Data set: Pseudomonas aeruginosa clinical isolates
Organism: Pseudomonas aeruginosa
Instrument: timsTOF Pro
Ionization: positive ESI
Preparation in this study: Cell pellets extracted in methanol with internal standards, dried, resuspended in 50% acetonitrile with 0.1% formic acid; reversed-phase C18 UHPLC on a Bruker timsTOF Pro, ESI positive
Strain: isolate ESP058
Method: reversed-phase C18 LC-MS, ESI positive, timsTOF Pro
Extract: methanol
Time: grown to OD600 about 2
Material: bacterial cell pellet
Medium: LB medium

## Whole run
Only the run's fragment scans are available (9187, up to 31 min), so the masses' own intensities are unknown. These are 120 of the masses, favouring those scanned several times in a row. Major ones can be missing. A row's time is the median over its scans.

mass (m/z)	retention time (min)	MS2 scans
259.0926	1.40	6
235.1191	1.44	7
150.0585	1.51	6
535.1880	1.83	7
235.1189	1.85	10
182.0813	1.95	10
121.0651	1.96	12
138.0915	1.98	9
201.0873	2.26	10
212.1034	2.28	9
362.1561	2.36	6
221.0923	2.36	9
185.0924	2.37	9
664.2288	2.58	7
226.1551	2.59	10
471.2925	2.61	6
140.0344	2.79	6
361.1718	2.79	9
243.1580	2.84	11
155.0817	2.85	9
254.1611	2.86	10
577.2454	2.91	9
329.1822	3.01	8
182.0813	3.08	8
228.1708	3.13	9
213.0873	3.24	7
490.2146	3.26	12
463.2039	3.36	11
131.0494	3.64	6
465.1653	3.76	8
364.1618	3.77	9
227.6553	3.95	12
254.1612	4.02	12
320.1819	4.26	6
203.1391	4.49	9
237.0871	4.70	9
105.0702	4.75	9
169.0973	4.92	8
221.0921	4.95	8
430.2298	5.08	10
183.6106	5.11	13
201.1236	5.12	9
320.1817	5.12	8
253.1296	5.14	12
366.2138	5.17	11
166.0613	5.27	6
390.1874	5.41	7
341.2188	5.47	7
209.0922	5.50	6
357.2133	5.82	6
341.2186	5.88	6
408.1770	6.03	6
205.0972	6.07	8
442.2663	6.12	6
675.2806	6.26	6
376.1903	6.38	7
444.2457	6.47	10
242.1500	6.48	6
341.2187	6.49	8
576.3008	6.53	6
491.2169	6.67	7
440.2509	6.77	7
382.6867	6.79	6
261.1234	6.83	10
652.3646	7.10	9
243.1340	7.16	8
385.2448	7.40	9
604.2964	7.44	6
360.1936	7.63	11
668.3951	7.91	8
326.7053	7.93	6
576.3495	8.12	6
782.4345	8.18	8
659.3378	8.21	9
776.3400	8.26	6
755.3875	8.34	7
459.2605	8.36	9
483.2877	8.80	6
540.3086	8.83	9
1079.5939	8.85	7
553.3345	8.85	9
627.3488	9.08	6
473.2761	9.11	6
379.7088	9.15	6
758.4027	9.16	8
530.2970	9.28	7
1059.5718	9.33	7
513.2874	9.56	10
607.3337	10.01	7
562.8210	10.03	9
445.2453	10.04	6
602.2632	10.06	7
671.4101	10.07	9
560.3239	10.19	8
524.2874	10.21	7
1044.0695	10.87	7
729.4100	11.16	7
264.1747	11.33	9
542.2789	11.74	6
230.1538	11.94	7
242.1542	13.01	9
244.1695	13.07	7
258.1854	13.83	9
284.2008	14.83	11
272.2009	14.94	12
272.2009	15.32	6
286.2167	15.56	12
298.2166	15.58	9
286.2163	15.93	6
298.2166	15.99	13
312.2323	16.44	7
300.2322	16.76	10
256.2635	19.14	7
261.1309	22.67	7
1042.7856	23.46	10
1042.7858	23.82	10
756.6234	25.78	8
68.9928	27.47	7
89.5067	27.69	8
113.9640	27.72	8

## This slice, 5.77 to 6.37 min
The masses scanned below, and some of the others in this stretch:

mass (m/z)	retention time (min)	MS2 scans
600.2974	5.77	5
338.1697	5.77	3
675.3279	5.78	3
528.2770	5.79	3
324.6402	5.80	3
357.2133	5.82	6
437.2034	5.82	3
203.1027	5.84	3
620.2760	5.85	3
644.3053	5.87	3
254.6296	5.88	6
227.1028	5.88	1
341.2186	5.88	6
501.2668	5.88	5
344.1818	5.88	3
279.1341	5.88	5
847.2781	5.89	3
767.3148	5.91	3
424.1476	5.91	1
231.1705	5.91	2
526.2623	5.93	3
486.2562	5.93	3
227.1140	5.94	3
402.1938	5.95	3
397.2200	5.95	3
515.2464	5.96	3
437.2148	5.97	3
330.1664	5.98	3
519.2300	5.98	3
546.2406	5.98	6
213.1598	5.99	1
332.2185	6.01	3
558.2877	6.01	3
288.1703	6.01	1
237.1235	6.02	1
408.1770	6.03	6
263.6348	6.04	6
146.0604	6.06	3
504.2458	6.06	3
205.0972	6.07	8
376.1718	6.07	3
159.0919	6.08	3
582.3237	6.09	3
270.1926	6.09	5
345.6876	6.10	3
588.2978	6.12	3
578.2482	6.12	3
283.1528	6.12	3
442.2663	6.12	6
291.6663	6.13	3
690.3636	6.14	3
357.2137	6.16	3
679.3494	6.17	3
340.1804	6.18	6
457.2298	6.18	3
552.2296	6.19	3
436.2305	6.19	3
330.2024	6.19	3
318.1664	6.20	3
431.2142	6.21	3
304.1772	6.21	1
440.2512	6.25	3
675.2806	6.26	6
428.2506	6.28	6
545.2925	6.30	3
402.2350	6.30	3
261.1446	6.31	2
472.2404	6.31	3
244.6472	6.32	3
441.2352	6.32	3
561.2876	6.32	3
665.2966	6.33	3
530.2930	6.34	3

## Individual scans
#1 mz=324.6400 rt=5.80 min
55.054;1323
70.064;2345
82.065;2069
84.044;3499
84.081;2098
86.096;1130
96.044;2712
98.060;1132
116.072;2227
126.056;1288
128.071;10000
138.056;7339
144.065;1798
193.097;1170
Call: Fragments with one fitting formula: 98.060 C5H8NO+, 96.044 C5H6NO+, 84.081 C5H10N+, 84.044 C4H6NO+, 82.065 C5H8N+, 55.054 C4H7+. Often a marker: 84.081 (lysine or pipecolate immonium), 84.044 (glutamate or glutamine fragment); isomers are possible. No formula scored well. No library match.

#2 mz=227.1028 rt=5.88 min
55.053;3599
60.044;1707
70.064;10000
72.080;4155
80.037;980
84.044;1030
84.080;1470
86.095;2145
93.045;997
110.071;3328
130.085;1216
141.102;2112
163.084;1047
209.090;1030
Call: Ion formula probably C10H15N2O4+. Possibly formed in the source.

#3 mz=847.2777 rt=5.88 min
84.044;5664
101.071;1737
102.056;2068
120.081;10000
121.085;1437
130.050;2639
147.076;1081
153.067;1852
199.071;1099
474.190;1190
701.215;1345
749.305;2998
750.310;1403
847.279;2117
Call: Fragments with one fitting formula: 147.076 C5H11N2O3+, 130.050 C5H8NO3+, 120.081 C8H10N+, 102.056 C4H8NO2+, 101.071 C4H9N2O+, 84.044 C4H6NO+. Often a marker: 120.081 (phenylalanine immonium), 84.044 (glutamate or glutamine fragment); isomers are possible. No formula scored well. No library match.

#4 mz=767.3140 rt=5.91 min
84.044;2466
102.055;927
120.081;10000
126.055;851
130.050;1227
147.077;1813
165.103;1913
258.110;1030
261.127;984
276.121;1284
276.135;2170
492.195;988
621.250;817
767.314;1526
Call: Fragments with one fitting formula: 165.103 C9H13N2O+, 147.077 C5H11N2O3+, 130.050 C5H8NO3+, 126.055 C6H8NO2+, 120.081 C8H10N+, 102.055 C4H8NO2+, 84.044 C4H6NO+. Often a marker: 120.081 (phenylalanine immonium), 84.044 (glutamate or glutamine fragment); isomers are possible. No formula scored well. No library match.

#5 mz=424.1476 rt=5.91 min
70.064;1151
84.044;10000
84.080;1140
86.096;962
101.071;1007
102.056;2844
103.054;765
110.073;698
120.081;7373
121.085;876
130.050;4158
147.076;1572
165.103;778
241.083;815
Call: Fragments with one fitting formula: 147.076 C5H11N2O3+, 130.050 C5H8NO3+, 120.081 C8H10N+, 103.054 C8H7+, 102.056 C4H8NO2+, 101.071 C4H9N2O+, 84.044 C4H6NO+. Often a marker: 120.081 (phenylalanine immonium), 84.044 (glutamate or glutamine fragment); isomers are possible. Tentative formulas, best first: C15H27N3O9P+ 0.11. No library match.

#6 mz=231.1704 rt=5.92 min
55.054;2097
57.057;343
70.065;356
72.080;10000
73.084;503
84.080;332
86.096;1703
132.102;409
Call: [M+H]+ of C11H22N2O3; a weak lead is Valylleucine, CC(C)CC(NC(=O)C(N)C(C)C)C(=O)O or something close to it. Confidence 0.59.
Annotated peaks:
- 132.102 C6H14NO2+ (loss of C5H9NO)
- 86.096 C5H12N+
- 72.080 C4H10N+
- 55.054 C4H7+

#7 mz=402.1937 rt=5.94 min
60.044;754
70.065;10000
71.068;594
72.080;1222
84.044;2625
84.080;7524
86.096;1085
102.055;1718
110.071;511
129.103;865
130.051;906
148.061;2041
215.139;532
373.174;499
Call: Fragments with one fitting formula: 130.051 C5H8NO3+, 129.103 C6H13N2O+, 110.071 C5H8N3+, 102.055 C4H8NO2+, 86.096 C5H12N+, 84.080 C5H10N+, 84.044 C4H6NO+, 72.080 C4H10N+, 70.065 C4H8N+. Often a marker: 84.080 (lysine or pipecolate immonium), 84.044 (glutamate or glutamine fragment), 70.065 (proline immonium); isomers are possible. No formula scored well. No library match.

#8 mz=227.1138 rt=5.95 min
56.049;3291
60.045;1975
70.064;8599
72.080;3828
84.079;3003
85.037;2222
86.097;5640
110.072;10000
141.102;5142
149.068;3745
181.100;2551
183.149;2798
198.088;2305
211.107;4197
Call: Ion formula probably C9H15N4O3+. Possibly formed in the source.

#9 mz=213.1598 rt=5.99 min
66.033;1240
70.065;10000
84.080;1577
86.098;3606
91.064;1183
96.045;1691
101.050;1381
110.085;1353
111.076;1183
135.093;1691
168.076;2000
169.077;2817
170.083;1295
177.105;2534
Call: Composition C11H21N2O2+; not identified further.

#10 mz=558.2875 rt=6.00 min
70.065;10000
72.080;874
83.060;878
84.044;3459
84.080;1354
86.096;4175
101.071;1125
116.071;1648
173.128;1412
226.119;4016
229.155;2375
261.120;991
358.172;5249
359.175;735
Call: Ion C23H40N7O9+, likely [M+H]+ of C23H39N7O9; structure open. Confidence 0.97.
Annotated peaks:
- 358.172 C14H24N5O6+
- 261.120 C9H17N4O5+
- 229.155 C11H21N2O3+
- 226.119 C10H16N3O3+
- 116.071 C5H10NO2+
- 101.071 C4H9N2O+
- 86.096 C5H12N+
- 84.080 C5H10N+
- 84.044 C4H6NO+
- 83.060 C4H7N2+
- 72.080 C4H10N+
- 70.065 C4H8N+
Possible structures for C23H39N7O9 [M+H]+ (probability):
- 0.11 CC(C)CC(NC(=O)C(N)CO)C(=O)N1CCCC1C(=O)NC(CCC(N)=O)C(=O)NC(CC(N)=O)C(=O)O
- 0.03 CCC(C)C(NC(=O)C(N)CO)C(=O)N1CCCC1C(=O)NC(CCC(N)=O)C(=O)NC(CC(N)=O)C(=O)O (in silico)
- 0.86 not listed

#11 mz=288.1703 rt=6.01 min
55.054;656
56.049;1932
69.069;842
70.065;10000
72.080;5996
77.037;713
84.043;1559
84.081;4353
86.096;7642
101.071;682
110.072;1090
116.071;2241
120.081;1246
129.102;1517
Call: Tentative formulas, best first: C16H22N3O2+ 0.64. If right, neutral C16H21N3O2, [M+H]+. Assuming C16H22N3O2+: fragments: 129.102 C6H13N2O+, 120.081 C8H10N+, 116.071 C5H10NO2+, 110.072 C5H8N3+, 101.071 C4H9N2O+, 86.096 C5H12N+, 84.081 C5H10N+, 72.080 C4H10N+, 70.065 C4H8N+, 69.069 C5H9+, 56.049 C3H6N+, 55.054 C4H7+. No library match. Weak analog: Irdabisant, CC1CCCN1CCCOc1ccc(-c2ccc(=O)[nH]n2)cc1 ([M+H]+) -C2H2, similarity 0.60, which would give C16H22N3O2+.

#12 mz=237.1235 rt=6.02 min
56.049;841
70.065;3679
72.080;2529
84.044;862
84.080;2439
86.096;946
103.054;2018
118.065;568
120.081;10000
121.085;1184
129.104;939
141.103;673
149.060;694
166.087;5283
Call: Ion C12H17N2O3+, likely [M+H]+ of C12H16N2O3; structure open. Confidence 0.94.
Annotated peaks:
- 166.087 C9H12NO2+ (loss of C3H5NO)
- 149.060 C9H9O2+ (loss of C3H8N2O)
- 141.103 C7H13N2O+ (loss of C5H4O2)
- 120.081 C8H10N+
- 118.065 C8H8N+
- 103.054 C8H7+
- 86.096 C5H12N+
- 84.080 C5H10N+
- 84.044 C4H6NO+
- 72.080 C4H10N+
- 70.065 C4H8N+
- 56.049 C3H6N+
Possible structures for C12H16N2O3 [M+H]+ (probability):
- 0.26 Ala-phe, CC(N)C(=O)NC(Cc1ccccc1)C(=O)O
- 0.05 beta-Ala-Phe, NCCC(=O)NC(Cc1ccccc1)C(=O)O
- 0.03 2-[[2-(methylamino)acetyl]amino]-3-phenylpropanoic acid, CNCC(=O)NC(Cc1ccccc1)C(=O)O (in silico)
- 0.66 not listed

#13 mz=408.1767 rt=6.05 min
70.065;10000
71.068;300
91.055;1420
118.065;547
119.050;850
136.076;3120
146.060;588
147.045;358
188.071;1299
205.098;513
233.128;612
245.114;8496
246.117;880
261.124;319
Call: [M+H]+ of C19H25N3O7; probably Tyr-Pro-Glu, NC(Cc1ccc(O)cc1)C(=O)N1CCCC1C(=O)NC(CCC(=O)O)C(=O)O or a near isomer. Confidence 0.75.
Annotated peaks:
- 245.114 C10H17N2O5+
- 233.128 C13H17N2O2+
- 205.098 C11H13N2O2+
- 188.071 C11H10NO2+
- 146.060 C9H8NO+
- 136.076 C8H10NO+
- 119.050 C8H7O+
- 118.065 C8H8N+
- 91.055 C7H7+
- 70.065 C4H8N+

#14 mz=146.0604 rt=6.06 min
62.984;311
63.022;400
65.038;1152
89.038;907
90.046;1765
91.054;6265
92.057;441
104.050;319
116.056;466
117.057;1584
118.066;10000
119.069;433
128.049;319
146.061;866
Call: Composition C9H8NO+; not identified further. A better scan would help confirm this. Confidence 0.98.
Annotated peaks:
- 146.061 precursor
- 118.066 C8H8N+ (loss of CO)
- 117.057 C8H7N+•
- 91.054 C7H7+ (loss of C2HNO)
- 90.046 C7H6+•
- 89.038 C7H5+ (loss of C2H3NO)
- 65.038 C5H5+ (loss of C4H3NO)

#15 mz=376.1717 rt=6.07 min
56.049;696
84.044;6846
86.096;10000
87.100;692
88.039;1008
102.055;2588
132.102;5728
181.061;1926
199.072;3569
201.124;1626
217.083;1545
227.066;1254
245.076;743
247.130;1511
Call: [M+H]+ of C15H25N3O8; a weak lead is Glu-Asp-Ile, CCC(C)C(NC(=O)C(CC(=O)O)NC(=O)C(N)CCC(=O)O)C(=O)O or something close to it. Confidence 0.52.
Annotated peaks:
- 247.130 C10H19N2O5+
- 227.066 C9H11N2O5+
- 217.083 C8H13N2O5+
- 201.124 C9H17N2O3+
- 199.072 C8H11N2O4+
- 181.061 C8H9N2O3+
- 132.102 C6H14NO2+
- 102.055 C4H8NO2+
- 88.039 C3H6NO2+
- 86.096 C5H12N+
- 84.044 C4H6NO+
- 56.049 C3H6N+
Possible structures for C15H25N3O8 [M+H]+ (probability):
- 0.28 Glu-Asp-Ile, CCC(C)C(NC(=O)C(CC(=O)O)NC(=O)C(N)CCC(=O)O)C(=O)O
- 0.05 Glu-Asp-Leu, CC(C)CC(NC(=O)C(CC(=O)O)NC(=O)C(N)CCC(=O)O)C(=O)O
- 0.67 not listed

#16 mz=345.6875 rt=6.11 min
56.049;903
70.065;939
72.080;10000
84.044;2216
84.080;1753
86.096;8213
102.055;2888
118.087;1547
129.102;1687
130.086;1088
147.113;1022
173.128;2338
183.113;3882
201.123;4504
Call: Fragments with one fitting formula: 130.086 C6H12NO2+, 129.102 C6H13N2O+, 118.087 C5H12NO2+, 102.055 C4H8NO2+, 86.096 C5H12N+, 84.080 C5H10N+, 84.044 C4H6NO+, 72.080 C4H10N+, 70.065 C4H8N+, 56.049 C3H6N+. Often a marker: 86.096 (leucine or isoleucine immonium), 84.080 (lysine or pipecolate immonium), 84.044 (glutamate or glutamine fragment); isomers are possible. No formula scored well. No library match.

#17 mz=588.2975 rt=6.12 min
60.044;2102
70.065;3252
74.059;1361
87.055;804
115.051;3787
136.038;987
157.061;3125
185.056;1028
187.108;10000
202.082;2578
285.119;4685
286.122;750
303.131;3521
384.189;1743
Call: Ion formula probably C24H42N7O10+. Confidence 0.59.
Annotated peaks:
- 384.189 C16H26N5O6+
- 303.131 C11H19N4O6+
- 202.082 C7H12N3O4+
- 187.108 C8H15N2O3+
- 185.056 C7H9N2O4+
- 157.061 C6H9N2O3+
- 115.051 C4H7N2O2+
- 87.055 C3H7N2O+
- 70.065 C4H8N+
- 60.044 C2H6NO+

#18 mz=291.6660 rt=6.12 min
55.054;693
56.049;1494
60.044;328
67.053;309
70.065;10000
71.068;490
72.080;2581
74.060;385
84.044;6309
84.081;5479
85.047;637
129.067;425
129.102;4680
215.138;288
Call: Fragments with one fitting formula: 84.081 C5H10N+, 84.044 C4H6NO+, 72.080 C4H10N+, 70.065 C4H8N+, 56.049 C3H6N+, 55.054 C4H7+. Often a marker: 84.081 (lysine or pipecolate immonium), 84.044 (glutamate or glutamine fragment), 70.065 (proline immonium); isomers are possible. No formula scored well. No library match.

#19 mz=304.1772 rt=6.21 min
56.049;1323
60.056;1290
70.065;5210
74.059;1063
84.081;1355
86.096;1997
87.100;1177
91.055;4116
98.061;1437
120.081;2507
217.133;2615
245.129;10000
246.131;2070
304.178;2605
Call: [M+H]+ of C15H21N5O2; a weak lead is N=C(N)NCCCC1NC(=O)C(Cc2ccccc2)NC1=O or something close to it. Confidence 0.51. Class: Carboxylic acids and derivatives.
Annotated peaks:
- 304.178 precursor
- 245.129 C14H17N2O2+ (loss of CH5N3)
- 217.133 C13H17N2O+ (loss of C2H5N3O)
- 120.081 C8H10N+
- 98.061 C5H8NO+
- 91.055 C7H7+
- 86.096 C5H12N+
- 84.081 C5H10N+
- 70.065 C4H8N+
- 56.049 C3H6N+

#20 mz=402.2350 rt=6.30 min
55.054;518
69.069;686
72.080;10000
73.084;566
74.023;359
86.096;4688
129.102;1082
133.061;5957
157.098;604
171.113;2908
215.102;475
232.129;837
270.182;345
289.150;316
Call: Ion C17H32N5O6+, likely [M+H]+ of C17H31N5O6; structure open. Confidence 0.99.
Annotated peaks:
- 232.129 C9H18N3O4+
- 215.102 C9H15N2O4+
- 171.113 C8H15N2O2+
- 157.098 C7H13N2O2+
- 133.061 C4H9N2O3+
- 129.102 C6H13N2O+
- 86.096 C5H12N+
- 72.080 C4H10N+
- 69.069 C5H9+
- 55.054 C4H7+
Possible structures for C17H31N5O6 [M+H]+ (probability):
- 0.10 CCC(C)C(N)C(=O)NCC(=O)NC(C(=O)NC(CC(N)=O)C(=O)O)C(C)C (in silico)
- 0.06 CC(C)CC(N)C(=O)NCC(=O)NC(C(=O)NC(CC(N)=O)C(=O)O)C(C)C (in silico)
- 0.84 not listed

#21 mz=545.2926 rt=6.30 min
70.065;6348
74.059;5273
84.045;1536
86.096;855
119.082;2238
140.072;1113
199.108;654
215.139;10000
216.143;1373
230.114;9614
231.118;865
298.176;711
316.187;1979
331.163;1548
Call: Ion C23H41N6O9+, likely [M+H]+ of C23H40N6O9; structure open. Confidence 0.96.
Annotated peaks:
- 316.187 C14H26N3O5+
- 298.176 C14H24N3O4+
- 230.114 C9H16N3O4+
- 215.139 C10H19N2O3+
- 199.108 C9H15N2O3+
- 140.072 C7H10NO2+
- 119.082 C4H11N2O2+
- 86.096 C5H12N+
- 84.045 C4H6NO+
- 74.059 C3H8NO+
- 70.065 C4H8N+

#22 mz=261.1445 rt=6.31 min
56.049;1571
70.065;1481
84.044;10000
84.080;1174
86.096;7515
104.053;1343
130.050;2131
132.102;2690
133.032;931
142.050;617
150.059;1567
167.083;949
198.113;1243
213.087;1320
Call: Tentative: gamma-Glutamylleucine (C11H20N2O5, [M+H]+), CC(C)CC(NC(=O)CCC(N)C(=O)O)C(=O)O, or a close isomer.
Annotated peaks:
- 198.113 C10H16NO3+ (loss of CH5NO2)
- 142.050 C6H8NO3+
- 132.102 C6H14NO2+
- 130.050 C5H8NO3+
- 86.096 C5H12N+
- 84.044 C4H6NO+

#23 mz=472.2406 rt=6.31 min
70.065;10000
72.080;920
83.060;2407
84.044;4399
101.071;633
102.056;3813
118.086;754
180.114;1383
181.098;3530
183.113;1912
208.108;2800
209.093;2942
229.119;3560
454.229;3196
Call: Ion C20H34N5O8+, likely [M+H]+ of C20H33N5O8; structure open. Confidence 1.00.
Annotated peaks:
- 454.229 C20H32N5O7+ (loss of H2O)
- 229.119 C10H17N2O4+
- 209.093 C10H13N2O3+
- 208.108 C10H14N3O2+
- 183.113 C9H15N2O2+
- 181.098 C9H13N2O2+
- 180.114 C9H14N3O+
- 118.086 C5H12NO2+
- 102.056 C4H8NO2+
- 101.071 C4H9N2O+
- 84.044 C4H6NO+
- 83.060 C4H7N2+
- 72.080 C4H10N+
- 70.065 C4H8N+
Possible structures for C20H33N5O8 [M+H]+ (probability):
- 0.12 CC(C)C(NC(=O)C(CCC(=O)O)NC(=O)C1CCCN1C(=O)C(N)CCC(N)=O)C(=O)O (in silico)
- 0.88 not listed

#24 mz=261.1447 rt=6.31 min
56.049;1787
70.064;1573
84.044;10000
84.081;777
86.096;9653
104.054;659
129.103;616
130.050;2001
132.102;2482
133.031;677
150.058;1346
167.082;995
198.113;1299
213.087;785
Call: C11H20N2O5, [M+H]+: gamma-Glutamylleucine or an isomer (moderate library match). CC(C)CC(NC(=O)CCC(N)C(=O)O)C(=O)O.
Annotated peaks:
- 198.113 C10H16NO3+ (loss of CH5NO2)
- 132.102 C6H14NO2+
- 130.050 C5H8NO3+
- 86.096 C5H12N+
- 84.044 C4H6NO+
- 56.049 C3H6N+

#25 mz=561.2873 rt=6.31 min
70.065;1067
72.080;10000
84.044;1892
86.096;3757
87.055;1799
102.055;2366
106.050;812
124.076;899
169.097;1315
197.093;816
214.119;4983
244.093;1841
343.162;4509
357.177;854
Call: Ion C23H41N6O10+, likely [M+H]+ of C23H40N6O10; structure open. Confidence 1.00.
Annotated peaks:
- 244.093 C9H14N3O5+
- 214.119 C9H16N3O3+
- 197.093 C9H13N2O3+
- 169.097 C8H13N2O2+
- 124.076 C7H10NO+
- 106.050 C3H8NO3+
- 102.055 C4H8NO2+
- 87.055 C3H7N2O+
- 86.096 C5H12N+
- 84.044 C4H6NO+
- 72.080 C4H10N+
- 70.065 C4H8N+

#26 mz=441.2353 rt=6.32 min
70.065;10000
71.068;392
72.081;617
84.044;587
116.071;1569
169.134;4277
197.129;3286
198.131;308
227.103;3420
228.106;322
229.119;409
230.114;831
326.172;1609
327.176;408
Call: Ion C20H33N4O7+, likely [M+H]+ of C20H32N4O7; structure open. Confidence 0.99. Class: Polypeptides.
Annotated peaks:
- 326.172 C15H24N3O5+
- 230.114 C9H16N3O4+
- 229.119 C10H17N2O4+
- 227.103 C10H15N2O4+
- 197.129 C10H17N2O2+
- 169.134 C9H17N2O+
- 116.071 C5H10NO2+
- 84.044 C4H6NO+
- 72.081 C4H10N+
- 70.065 C4H8N+
Possible structures for C20H32N4O7 [M+H]+ (probability):
- 0.22 CC(C)C(NC(=O)C1CCCN1)C(=O)NC(CCC(=O)O)C(=O)N1CCCC1C(=O)O (in silico)
- 0.78 not listed

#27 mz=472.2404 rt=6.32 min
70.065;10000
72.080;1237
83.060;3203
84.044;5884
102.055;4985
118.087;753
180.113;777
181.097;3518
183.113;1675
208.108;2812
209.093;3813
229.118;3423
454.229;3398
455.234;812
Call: Ion C20H34N5O8+, likely [M+H]+ of C20H33N5O8; structure open. Confidence 1.00.
Annotated peaks:
- 454.229 C20H32N5O7+ (loss of H2O)
- 229.118 C10H17N2O4+
- 209.093 C10H13N2O3+
- 208.108 C10H14N3O2+
- 183.113 C9H15N2O2+
- 181.097 C9H13N2O2+
- 180.113 C9H14N3O+
- 118.087 C5H12NO2+
- 102.055 C4H8NO2+
- 84.044 C4H6NO+
- 83.060 C4H7N2+
- 72.080 C4H10N+
- 70.065 C4H8N+
Possible structures for C20H33N5O8 [M+H]+ (probability):
- 0.12 CC(C)C(NC(=O)C(CCC(=O)O)NC(=O)C1CCCN1C(=O)C(N)CCC(N)=O)C(=O)O (in silico)
- 0.88 not listed

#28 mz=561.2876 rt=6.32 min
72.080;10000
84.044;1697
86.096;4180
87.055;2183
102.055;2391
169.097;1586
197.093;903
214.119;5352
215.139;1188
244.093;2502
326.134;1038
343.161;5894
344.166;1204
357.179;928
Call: Ion C23H41N6O10+, likely [M+H]+ of C23H40N6O10; structure open. Confidence 0.99.
Annotated peaks:
- 326.134 C14H20N3O6+
- 244.093 C9H14N3O5+
- 215.139 C10H19N2O3+
- 214.119 C9H16N3O3+
- 197.093 C9H13N2O3+
- 169.097 C8H13N2O2+
- 102.055 C4H8NO2+
- 87.055 C3H7N2O+
- 86.096 C5H12N+
- 84.044 C4H6NO+
- 72.080 C4H10N+

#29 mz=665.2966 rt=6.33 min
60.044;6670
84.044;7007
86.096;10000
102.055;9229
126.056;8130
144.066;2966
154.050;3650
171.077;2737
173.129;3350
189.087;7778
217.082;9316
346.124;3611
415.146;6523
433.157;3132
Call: Ion C26H45N6O14+, likely [M+H]+ of C26H44N6O14; structure open. Confidence 0.93.
Annotated peaks:
- 217.082 C8H13N2O5+
- 189.087 C7H13N2O4+
- 173.129 C8H17N2O2+
- 171.077 C7H11N2O3+
- 154.050 C7H8NO3+
- 144.066 C6H10NO3+
- 126.056 C6H8NO2+
- 102.055 C4H8NO2+
- 86.096 C5H12N+
- 84.044 C4H6NO+
- 60.044 C2H6NO+

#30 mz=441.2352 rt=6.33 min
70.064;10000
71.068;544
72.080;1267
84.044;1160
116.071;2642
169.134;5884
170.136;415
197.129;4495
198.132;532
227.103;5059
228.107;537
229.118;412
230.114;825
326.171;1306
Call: Ion C20H33N4O7+, likely [M+H]+ of C20H32N4O7; structure open. Confidence 0.98.
Annotated peaks:
- 326.171 C15H24N3O5+
- 230.114 C9H16N3O4+
- 229.118 C10H17N2O4+
- 227.103 C10H15N2O4+
- 197.129 C10H17N2O2+
- 169.134 C9H17N2O+
- 116.071 C5H10NO2+
- 84.044 C4H6NO+
- 72.080 C4H10N+
- 70.064 C4H8N+
Possible structures for C20H32N4O7 [M+H]+ (probability):
- 0.22 CC(C)C(NC(=O)C1CCCN1)C(=O)NC(CCC(=O)O)C(=O)N1CCCC1C(=O)O (in silico)
- 0.78 not listed

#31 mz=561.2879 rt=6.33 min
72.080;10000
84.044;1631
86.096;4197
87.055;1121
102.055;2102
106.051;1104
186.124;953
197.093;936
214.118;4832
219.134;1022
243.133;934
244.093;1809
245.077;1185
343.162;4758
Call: Ion C23H41N6O10+, likely [M+H]+ of C23H40N6O10; structure open. Confidence 0.99.
Annotated peaks:
- 245.077 C9H13N2O6+
- 244.093 C9H14N3O5+
- 219.134 C9H19N2O4+
- 214.118 C9H16N3O3+
- 197.093 C9H13N2O3+
- 186.124 C8H16N3O2+
- 106.051 C3H8NO3+
- 102.055 C4H8NO2+
- 87.055 C3H7N2O+
- 86.096 C5H12N+
- 84.044 C4H6NO+
- 72.080 C4H10N+

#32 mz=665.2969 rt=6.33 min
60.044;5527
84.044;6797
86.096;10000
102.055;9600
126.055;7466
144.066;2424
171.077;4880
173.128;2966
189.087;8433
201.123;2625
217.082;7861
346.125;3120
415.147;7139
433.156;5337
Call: Ion C26H45N6O14+, likely [M+H]+ of C26H44N6O14; structure open. Confidence 0.93.
Annotated peaks:
- 346.125 C13H20N3O8+
- 217.082 C8H13N2O5+
- 201.123 C9H17N2O3+
- 189.087 C7H13N2O4+
- 173.128 C8H17N2O2+
- 171.077 C7H11N2O3+
- 144.066 C6H10NO3+
- 126.055 C6H8NO2+
- 102.055 C4H8NO2+
- 86.096 C5H12N+
- 84.044 C4H6NO+
- 60.044 C2H6NO+

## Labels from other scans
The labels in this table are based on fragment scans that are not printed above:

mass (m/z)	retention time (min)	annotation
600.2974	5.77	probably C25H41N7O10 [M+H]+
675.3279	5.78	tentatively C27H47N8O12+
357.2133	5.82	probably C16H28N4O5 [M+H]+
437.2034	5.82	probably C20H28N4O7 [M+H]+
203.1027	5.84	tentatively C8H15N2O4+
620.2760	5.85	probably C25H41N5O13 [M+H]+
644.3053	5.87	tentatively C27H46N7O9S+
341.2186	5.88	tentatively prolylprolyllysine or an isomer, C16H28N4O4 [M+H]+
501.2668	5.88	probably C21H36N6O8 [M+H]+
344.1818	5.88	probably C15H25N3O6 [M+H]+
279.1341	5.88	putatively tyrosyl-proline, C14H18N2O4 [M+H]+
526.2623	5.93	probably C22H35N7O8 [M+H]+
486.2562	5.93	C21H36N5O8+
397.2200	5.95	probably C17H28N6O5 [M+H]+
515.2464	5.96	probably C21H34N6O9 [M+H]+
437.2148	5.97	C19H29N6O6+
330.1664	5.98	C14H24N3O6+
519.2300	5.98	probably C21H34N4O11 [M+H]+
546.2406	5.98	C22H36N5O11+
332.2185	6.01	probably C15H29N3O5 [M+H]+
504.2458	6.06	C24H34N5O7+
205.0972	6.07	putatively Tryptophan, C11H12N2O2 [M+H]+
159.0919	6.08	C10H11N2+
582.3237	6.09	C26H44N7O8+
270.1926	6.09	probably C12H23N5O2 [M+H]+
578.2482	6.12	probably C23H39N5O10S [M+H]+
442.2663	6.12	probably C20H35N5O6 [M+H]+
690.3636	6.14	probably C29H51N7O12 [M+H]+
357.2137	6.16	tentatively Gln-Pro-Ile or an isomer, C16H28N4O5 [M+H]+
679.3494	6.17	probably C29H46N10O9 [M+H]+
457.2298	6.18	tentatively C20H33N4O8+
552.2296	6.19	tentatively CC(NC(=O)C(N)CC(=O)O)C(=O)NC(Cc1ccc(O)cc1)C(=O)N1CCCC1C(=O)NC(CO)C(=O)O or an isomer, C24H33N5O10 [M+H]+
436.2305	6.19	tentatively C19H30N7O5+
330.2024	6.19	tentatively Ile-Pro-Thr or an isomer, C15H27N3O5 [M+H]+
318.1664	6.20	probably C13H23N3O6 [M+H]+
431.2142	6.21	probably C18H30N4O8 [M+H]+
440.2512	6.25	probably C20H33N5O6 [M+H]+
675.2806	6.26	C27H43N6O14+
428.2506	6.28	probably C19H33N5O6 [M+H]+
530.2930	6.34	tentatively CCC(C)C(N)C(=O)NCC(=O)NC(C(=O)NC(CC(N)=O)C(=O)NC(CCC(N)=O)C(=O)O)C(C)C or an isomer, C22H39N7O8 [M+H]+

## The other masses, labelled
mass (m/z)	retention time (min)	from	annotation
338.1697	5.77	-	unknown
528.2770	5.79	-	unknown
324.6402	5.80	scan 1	unknown
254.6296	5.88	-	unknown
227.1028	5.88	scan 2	tentatively C10H15N2O4+
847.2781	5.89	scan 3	unknown
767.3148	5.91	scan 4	unknown
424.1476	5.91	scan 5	unknown
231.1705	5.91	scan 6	tentatively Valylleucine or an isomer, C11H22N2O3 [M+H]+
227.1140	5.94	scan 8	tentatively C9H15N4O3+
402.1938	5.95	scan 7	unknown
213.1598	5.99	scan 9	probably C11H21N2O2+
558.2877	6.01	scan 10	probably C23H39N7O9 [M+H]+
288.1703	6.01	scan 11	unknown
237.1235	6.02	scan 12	probably C12H16N2O3 [M+H]+
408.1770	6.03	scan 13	likely Tyr-Pro-Glu or an isomer, C19H25N3O7 [M+H]+
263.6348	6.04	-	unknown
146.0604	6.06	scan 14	probably C9H8NO+
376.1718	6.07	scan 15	tentatively Glu-Asp-Ile or an isomer, C15H25N3O8 [M+H]+
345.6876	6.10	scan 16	unknown
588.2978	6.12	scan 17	tentatively C24H42N7O10+
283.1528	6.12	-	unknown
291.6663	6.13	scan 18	unknown
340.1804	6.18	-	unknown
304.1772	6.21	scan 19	tentatively N=C(N)NCCCC1NC(=O)C(Cc2ccccc2)NC1=O or an isomer, C15H21N5O2 [M+H]+
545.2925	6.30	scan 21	probably C23H40N6O9 [M+H]+
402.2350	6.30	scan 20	probably C17H31N5O6 [M+H]+
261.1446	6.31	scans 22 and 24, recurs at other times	tentatively gamma-Glutamylleucine or an isomer, C11H20N2O5 [M+H]+ (perhaps background, or a peak's tail)
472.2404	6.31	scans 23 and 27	probably C20H33N5O8 [M+H]+
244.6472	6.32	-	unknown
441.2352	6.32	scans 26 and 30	probably C20H32N4O7 [M+H]+
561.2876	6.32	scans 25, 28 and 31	probably C23H40N6O10 [M+H]+
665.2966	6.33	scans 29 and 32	probably C26H44N6O14 [M+H]+